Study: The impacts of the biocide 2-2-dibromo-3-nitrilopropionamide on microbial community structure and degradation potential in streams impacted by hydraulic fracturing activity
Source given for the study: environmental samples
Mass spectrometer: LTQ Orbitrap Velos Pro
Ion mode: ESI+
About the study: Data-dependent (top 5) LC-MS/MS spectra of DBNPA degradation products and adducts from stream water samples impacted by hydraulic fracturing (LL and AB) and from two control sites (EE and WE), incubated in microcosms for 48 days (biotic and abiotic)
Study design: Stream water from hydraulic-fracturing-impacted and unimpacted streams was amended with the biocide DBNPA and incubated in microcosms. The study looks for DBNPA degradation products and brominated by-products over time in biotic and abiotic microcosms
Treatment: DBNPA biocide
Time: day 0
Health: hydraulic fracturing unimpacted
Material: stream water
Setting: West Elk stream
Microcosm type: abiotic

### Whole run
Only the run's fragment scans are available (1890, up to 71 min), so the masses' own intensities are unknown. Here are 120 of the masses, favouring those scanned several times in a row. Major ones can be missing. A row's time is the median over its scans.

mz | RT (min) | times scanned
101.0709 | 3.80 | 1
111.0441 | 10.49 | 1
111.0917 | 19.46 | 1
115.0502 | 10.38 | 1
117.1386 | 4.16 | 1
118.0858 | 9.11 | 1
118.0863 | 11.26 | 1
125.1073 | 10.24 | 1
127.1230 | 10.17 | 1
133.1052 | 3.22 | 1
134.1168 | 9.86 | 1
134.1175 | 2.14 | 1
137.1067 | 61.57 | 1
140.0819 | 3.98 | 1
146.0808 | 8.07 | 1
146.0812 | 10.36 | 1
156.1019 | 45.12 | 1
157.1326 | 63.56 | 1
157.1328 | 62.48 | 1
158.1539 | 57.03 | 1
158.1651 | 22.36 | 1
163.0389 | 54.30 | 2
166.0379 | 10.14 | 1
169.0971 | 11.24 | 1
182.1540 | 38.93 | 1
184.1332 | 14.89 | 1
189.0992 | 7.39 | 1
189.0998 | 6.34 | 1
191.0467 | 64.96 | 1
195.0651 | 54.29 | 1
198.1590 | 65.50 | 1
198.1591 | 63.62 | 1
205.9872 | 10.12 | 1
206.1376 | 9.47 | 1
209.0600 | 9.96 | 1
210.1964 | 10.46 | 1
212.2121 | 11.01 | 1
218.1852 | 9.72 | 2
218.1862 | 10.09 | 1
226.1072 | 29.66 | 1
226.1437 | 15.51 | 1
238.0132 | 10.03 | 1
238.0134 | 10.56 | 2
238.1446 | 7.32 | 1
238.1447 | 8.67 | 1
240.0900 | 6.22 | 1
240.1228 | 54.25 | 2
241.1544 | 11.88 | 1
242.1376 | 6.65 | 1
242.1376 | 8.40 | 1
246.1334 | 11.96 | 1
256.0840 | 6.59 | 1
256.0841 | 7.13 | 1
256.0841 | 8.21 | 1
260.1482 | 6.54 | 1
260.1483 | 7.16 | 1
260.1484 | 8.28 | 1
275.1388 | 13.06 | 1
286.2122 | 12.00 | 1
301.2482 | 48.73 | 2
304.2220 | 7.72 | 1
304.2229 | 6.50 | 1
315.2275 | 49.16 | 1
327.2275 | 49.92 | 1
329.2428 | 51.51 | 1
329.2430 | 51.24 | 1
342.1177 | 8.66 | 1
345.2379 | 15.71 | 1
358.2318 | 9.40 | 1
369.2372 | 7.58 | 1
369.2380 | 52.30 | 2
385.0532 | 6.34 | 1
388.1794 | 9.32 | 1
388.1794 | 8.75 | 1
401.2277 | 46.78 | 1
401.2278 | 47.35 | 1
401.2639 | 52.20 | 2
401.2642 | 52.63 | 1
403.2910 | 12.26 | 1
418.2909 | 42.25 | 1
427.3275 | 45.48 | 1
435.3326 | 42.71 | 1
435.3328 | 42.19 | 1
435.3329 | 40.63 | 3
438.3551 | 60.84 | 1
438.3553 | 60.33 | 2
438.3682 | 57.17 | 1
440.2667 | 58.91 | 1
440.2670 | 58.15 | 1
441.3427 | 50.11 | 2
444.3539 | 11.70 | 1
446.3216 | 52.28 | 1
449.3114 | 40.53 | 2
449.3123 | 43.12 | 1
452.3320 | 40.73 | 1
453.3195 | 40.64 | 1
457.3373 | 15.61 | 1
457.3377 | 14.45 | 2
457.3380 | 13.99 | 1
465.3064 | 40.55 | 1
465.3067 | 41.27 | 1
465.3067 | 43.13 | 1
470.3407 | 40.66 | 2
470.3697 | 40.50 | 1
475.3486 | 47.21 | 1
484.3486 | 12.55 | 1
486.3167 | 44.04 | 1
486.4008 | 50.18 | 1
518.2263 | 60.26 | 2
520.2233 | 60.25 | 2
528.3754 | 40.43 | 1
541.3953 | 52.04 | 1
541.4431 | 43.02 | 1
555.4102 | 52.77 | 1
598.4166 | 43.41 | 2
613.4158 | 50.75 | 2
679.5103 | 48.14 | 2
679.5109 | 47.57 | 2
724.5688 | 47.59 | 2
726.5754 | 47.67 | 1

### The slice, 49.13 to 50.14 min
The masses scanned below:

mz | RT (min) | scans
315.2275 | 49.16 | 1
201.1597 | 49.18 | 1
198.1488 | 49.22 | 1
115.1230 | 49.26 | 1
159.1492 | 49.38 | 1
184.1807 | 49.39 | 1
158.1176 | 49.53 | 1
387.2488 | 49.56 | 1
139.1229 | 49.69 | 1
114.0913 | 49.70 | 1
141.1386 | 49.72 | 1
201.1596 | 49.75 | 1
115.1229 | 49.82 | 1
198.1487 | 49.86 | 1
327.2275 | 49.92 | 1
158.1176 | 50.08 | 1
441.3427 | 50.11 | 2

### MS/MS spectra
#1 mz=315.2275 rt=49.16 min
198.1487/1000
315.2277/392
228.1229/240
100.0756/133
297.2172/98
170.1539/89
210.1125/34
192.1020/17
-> Ion C16H31N2O4+, likely [M+H]+ of C16H30N2O4; structure open.
Candidates for C16H30N2O4 [M+H]+, with the chance of each:
- CCCCCNC(=O)CCCCC(=O)NCCCCC(=O)O (in silico), p=0.11
- not listed, p=0.89
Fragment ions:
- 100.0756: C5H10NO+
- 170.1539: C10H20NO+
- 198.1487: C11H20NO2+
- 228.1229: C11H18NO4+
- 297.2172: C16H29N2O3+
- 315.2277: precursor

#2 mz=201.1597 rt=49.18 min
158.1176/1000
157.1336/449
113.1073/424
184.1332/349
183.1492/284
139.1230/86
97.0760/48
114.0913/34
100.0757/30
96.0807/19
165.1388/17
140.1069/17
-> Composition C10H21N2O2+; not identified further.
Fragment ions:
- 97.0760: C5H9N2+
- 113.1073: C6H13N2+
- 139.1230: C8H15N2+
- 157.1336: C8H17N2O+
- 158.1176: C8H16NO2+
- 183.1492: C10H19N2O+
- 184.1332: C10H18NO2+

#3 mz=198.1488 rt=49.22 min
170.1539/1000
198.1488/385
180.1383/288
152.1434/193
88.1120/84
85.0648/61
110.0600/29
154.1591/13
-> Composition C11H20NO2+; not identified further.
Fragment ions:
- 85.0648: C5H9O+
- 88.1120: C5H14N+
- 152.1434: C10H18N+
- 170.1539: C10H20NO+
- 180.1383: C11H18NO+
- 198.1488: precursor

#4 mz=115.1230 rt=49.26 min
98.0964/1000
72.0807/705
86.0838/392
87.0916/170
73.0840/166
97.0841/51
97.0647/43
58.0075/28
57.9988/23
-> Ion C6H15N2+, likely [M+H]+ of C6H14N2; structure open.
Fragment ions:
- 72.0807: C4H10N+
- 87.0916: C4H11N2+
- 98.0964: C6H12N+

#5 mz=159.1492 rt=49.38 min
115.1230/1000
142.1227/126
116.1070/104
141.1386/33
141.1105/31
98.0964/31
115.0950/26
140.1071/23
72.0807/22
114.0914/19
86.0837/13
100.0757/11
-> Ion C8H19N2O+, likely [M+H]+ of C8H18N2O; structure open.
Fragment ions:
- 115.1230: C6H15N2+
- 116.1070: C6H14NO+
- 142.1227: C8H16NO+

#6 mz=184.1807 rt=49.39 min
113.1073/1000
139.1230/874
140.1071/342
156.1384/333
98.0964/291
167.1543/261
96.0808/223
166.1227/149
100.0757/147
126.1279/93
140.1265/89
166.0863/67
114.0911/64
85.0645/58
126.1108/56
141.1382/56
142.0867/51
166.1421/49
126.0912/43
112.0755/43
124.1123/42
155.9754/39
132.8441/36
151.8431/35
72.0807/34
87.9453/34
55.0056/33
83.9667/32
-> Composition C10H22N3+; not identified further.
Fragment ions:
- 96.0808: C6H10N+
- 98.0964: C6H12N+
- 113.1073: C6H13N2+
- 124.1123: C8H14N+
- 126.1279: C8H16N+
- 139.1230: C8H15N2+
- 141.1382: C8H17N2+
- 167.1543: C10H19N2+

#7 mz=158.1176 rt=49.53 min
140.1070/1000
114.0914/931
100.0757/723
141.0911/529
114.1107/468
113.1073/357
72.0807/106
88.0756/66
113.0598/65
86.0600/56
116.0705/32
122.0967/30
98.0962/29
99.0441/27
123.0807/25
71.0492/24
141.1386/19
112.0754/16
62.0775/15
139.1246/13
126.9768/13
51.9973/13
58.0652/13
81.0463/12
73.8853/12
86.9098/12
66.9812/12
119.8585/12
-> Ion C8H16NO2+, likely [M+H]+ of C8H15NO2; structure open.
Fragment ions:
- 72.0807: C4H10N+
- 86.0600: C4H8NO+
- 88.0756: C4H10NO+
- 100.0757: C5H10NO+
- 113.0598: C6H9O2+
- 114.0914: C6H12NO+
- 140.1070: C8H14NO+
- 141.0911: C8H13O2+

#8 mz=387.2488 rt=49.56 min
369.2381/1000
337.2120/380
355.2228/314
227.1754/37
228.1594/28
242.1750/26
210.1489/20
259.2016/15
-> Ion C19H35N2O6+, likely [M+H]+ of C19H34N2O6; structure open.
Candidates for C19H34N2O6 [M+H]+, with the chance of each:
- COC(=O)CCCCC(=O)NCCCCCCNC(=O)CCCCC(=O)O (in silico), p=0.14
- not listed, p=0.86
Fragment ions:
- 337.2120: C18H29N2O4+
- 355.2228: C18H31N2O5+
- 369.2381: C19H33N2O5+

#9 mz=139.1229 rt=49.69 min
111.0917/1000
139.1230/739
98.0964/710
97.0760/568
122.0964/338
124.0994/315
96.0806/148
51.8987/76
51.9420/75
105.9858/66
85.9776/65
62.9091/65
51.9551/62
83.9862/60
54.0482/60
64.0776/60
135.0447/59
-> Composition C8H15N2+; not identified further.
Fragment ions:
- 96.0806: C6H10N+
- 97.0760: C5H9N2+
- 98.0964: C6H12N+
- 111.0917: C6H11N2+
- 122.0964: C8H12N+
- 139.1230: precursor

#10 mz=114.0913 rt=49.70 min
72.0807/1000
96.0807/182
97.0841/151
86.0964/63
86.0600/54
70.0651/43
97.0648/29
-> Composition C6H12NO+; not identified further.
Fragment ions:
- 70.0651: C4H8N+
- 72.0807: C4H10N+
- 86.0600: C4H8NO+
- 86.0964: C5H12N+
- 96.0807: C6H10N+

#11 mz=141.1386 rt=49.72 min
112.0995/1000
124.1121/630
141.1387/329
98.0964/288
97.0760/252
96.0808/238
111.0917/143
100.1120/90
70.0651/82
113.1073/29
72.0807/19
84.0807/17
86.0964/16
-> Ion C8H17N2+, likely [M+H]+ of C8H16N2; structure open.
Fragment ions:
- 70.0651: C4H8N+
- 96.0808: C6H10N+
- 97.0760: C5H9N2+
- 98.0964: C6H12N+
- 100.1120: C6H14N+
- 111.0917: C6H11N2+
- 124.1121: C8H14N+
- 141.1387: precursor

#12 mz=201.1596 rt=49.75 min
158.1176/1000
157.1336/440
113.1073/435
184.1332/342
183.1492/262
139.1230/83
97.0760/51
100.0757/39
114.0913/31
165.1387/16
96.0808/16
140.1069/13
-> Composition C10H21N2O2+; not identified further.
Fragment ions:
- 97.0760: C5H9N2+
- 113.1073: C6H13N2+
- 139.1230: C8H15N2+
- 157.1336: C8H17N2O+
- 158.1176: C8H16NO2+
- 183.1492: C10H19N2O+
- 184.1332: C10H18NO2+

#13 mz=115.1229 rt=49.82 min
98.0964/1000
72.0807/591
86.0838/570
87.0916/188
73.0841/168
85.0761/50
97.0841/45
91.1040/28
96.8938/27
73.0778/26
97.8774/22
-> Ion C6H15N2+, likely [M+H]+ of C6H14N2; structure open.
Fragment ions:
- 72.0807: C4H10N+
- 85.0761: C4H9N2+
- 87.0916: C4H11N2+
- 98.0964: C6H12N+

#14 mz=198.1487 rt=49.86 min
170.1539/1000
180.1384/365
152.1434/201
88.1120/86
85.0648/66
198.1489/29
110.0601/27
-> Composition C11H20NO2+; not identified further.
Fragment ions:
- 85.0648: C5H9O+
- 88.1120: C5H14N+
- 152.1434: C10H18N+
- 170.1539: C10H20NO+
- 180.1384: C11H18NO+
- 198.1489: precursor

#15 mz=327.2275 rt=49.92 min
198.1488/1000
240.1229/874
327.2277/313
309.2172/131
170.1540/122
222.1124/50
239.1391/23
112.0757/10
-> Best ion formula, uncertain: C17H31N2O4+.
Fragment ions:
- 170.1540: C10H20NO+
- 198.1488: C11H20NO2+
- 240.1229: C12H18NO4+
- 309.2172: C17H29N2O3+
- 327.2277: precursor

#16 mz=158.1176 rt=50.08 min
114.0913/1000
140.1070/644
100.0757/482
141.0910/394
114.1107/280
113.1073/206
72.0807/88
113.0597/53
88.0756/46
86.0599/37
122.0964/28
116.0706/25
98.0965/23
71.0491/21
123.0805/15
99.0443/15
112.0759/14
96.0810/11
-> Ion C8H16NO2+, likely [M+H]+ of C8H15NO2; structure open.
Fragment ions:
- 72.0807: C4H10N+
- 88.0756: C4H10NO+
- 100.0757: C5H10NO+
- 113.0597: C6H9O2+
- 114.0913: C6H12NO+
- 140.1070: C8H14NO+
- 141.0910: C8H13O2+

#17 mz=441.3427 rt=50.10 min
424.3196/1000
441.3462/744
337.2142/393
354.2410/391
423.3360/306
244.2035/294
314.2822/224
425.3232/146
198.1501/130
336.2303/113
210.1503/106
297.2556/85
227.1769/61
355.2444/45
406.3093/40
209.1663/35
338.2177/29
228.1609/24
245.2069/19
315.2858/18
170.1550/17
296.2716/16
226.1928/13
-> Ion C23H45N4O4+, likely [M+H]+ of C23H44N4O4; structure open.
Fragment ions:
- 198.1501: C11H20NO2+
- 210.1503: C12H20NO2+
- 227.1769: C12H23N2O2+
- 297.2556: C17H33N2O2+
- 336.2303: C20H32O4+•
- 354.2410: C18H32N3O4+
- 424.3196: C23H42N3O4+
- 441.3462: precursor

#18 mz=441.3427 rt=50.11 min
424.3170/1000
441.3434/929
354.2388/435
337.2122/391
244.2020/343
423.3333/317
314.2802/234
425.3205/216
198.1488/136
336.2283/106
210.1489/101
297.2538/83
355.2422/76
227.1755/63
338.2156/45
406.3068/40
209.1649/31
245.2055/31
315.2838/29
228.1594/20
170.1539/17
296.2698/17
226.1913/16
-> Ion C23H45N4O4+, likely [M+H]+ of C23H44N4O4; structure open.
Fragment ions:
- 198.1488: C11H20NO2+
- 210.1489: C12H20NO2+
- 227.1755: C12H23N2O2+
- 244.2020: C12H26N3O2+
- 297.2538: C17H33N2O2+
- 314.2802: C17H36N3O2+
- 336.2283: C20H32O4+•
- 354.2388: C18H32N3O4+
- 406.3068: C23H40N3O3+
- 423.3333: C23H43N4O3+
- 424.3170: C23H42N3O4+
- 441.3434: precursor

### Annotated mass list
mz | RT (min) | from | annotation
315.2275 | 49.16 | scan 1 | probably C16H30N2O4 [M+H]+
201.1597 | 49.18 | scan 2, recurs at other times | C10H21N2O2+ (perhaps background, or a peak's tail)
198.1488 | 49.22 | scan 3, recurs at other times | C11H20NO2+ (perhaps background, or a peak's tail)
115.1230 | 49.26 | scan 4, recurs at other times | probably C6H14N2 [M+H]+ (perhaps background, or a peak's tail)
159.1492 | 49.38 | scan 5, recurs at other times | probably C8H18N2O [M+H]+ (perhaps background, or a peak's tail)
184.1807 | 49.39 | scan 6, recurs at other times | C10H22N3+ (perhaps background, or a peak's tail)
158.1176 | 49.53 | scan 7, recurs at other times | probably C8H15NO2 [M+H]+ (perhaps background, or a peak's tail)
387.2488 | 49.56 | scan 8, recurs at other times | probably C19H34N2O6 [M+H]+ (perhaps background, or a peak's tail)
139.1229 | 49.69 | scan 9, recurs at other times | C8H15N2+ (perhaps background, or a peak's tail)
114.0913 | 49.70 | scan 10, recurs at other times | C6H12NO+ (perhaps background, or a peak's tail)
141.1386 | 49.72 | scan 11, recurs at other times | probably C8H16N2 [M+H]+ (perhaps background, or a peak's tail)
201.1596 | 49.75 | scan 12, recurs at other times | C10H21N2O2+ (perhaps background, or a peak's tail)
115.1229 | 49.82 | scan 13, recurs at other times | probably C6H14N2 [M+H]+ (perhaps background, or a peak's tail)
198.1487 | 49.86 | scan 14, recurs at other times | C11H20NO2+ (perhaps background, or a peak's tail)
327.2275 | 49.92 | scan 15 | tentatively C17H31N2O4+
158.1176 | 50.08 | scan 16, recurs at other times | probably C8H15NO2 [M+H]+ (perhaps background, or a peak's tail)
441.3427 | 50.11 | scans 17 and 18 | probably C23H44N4O4 [M+H]+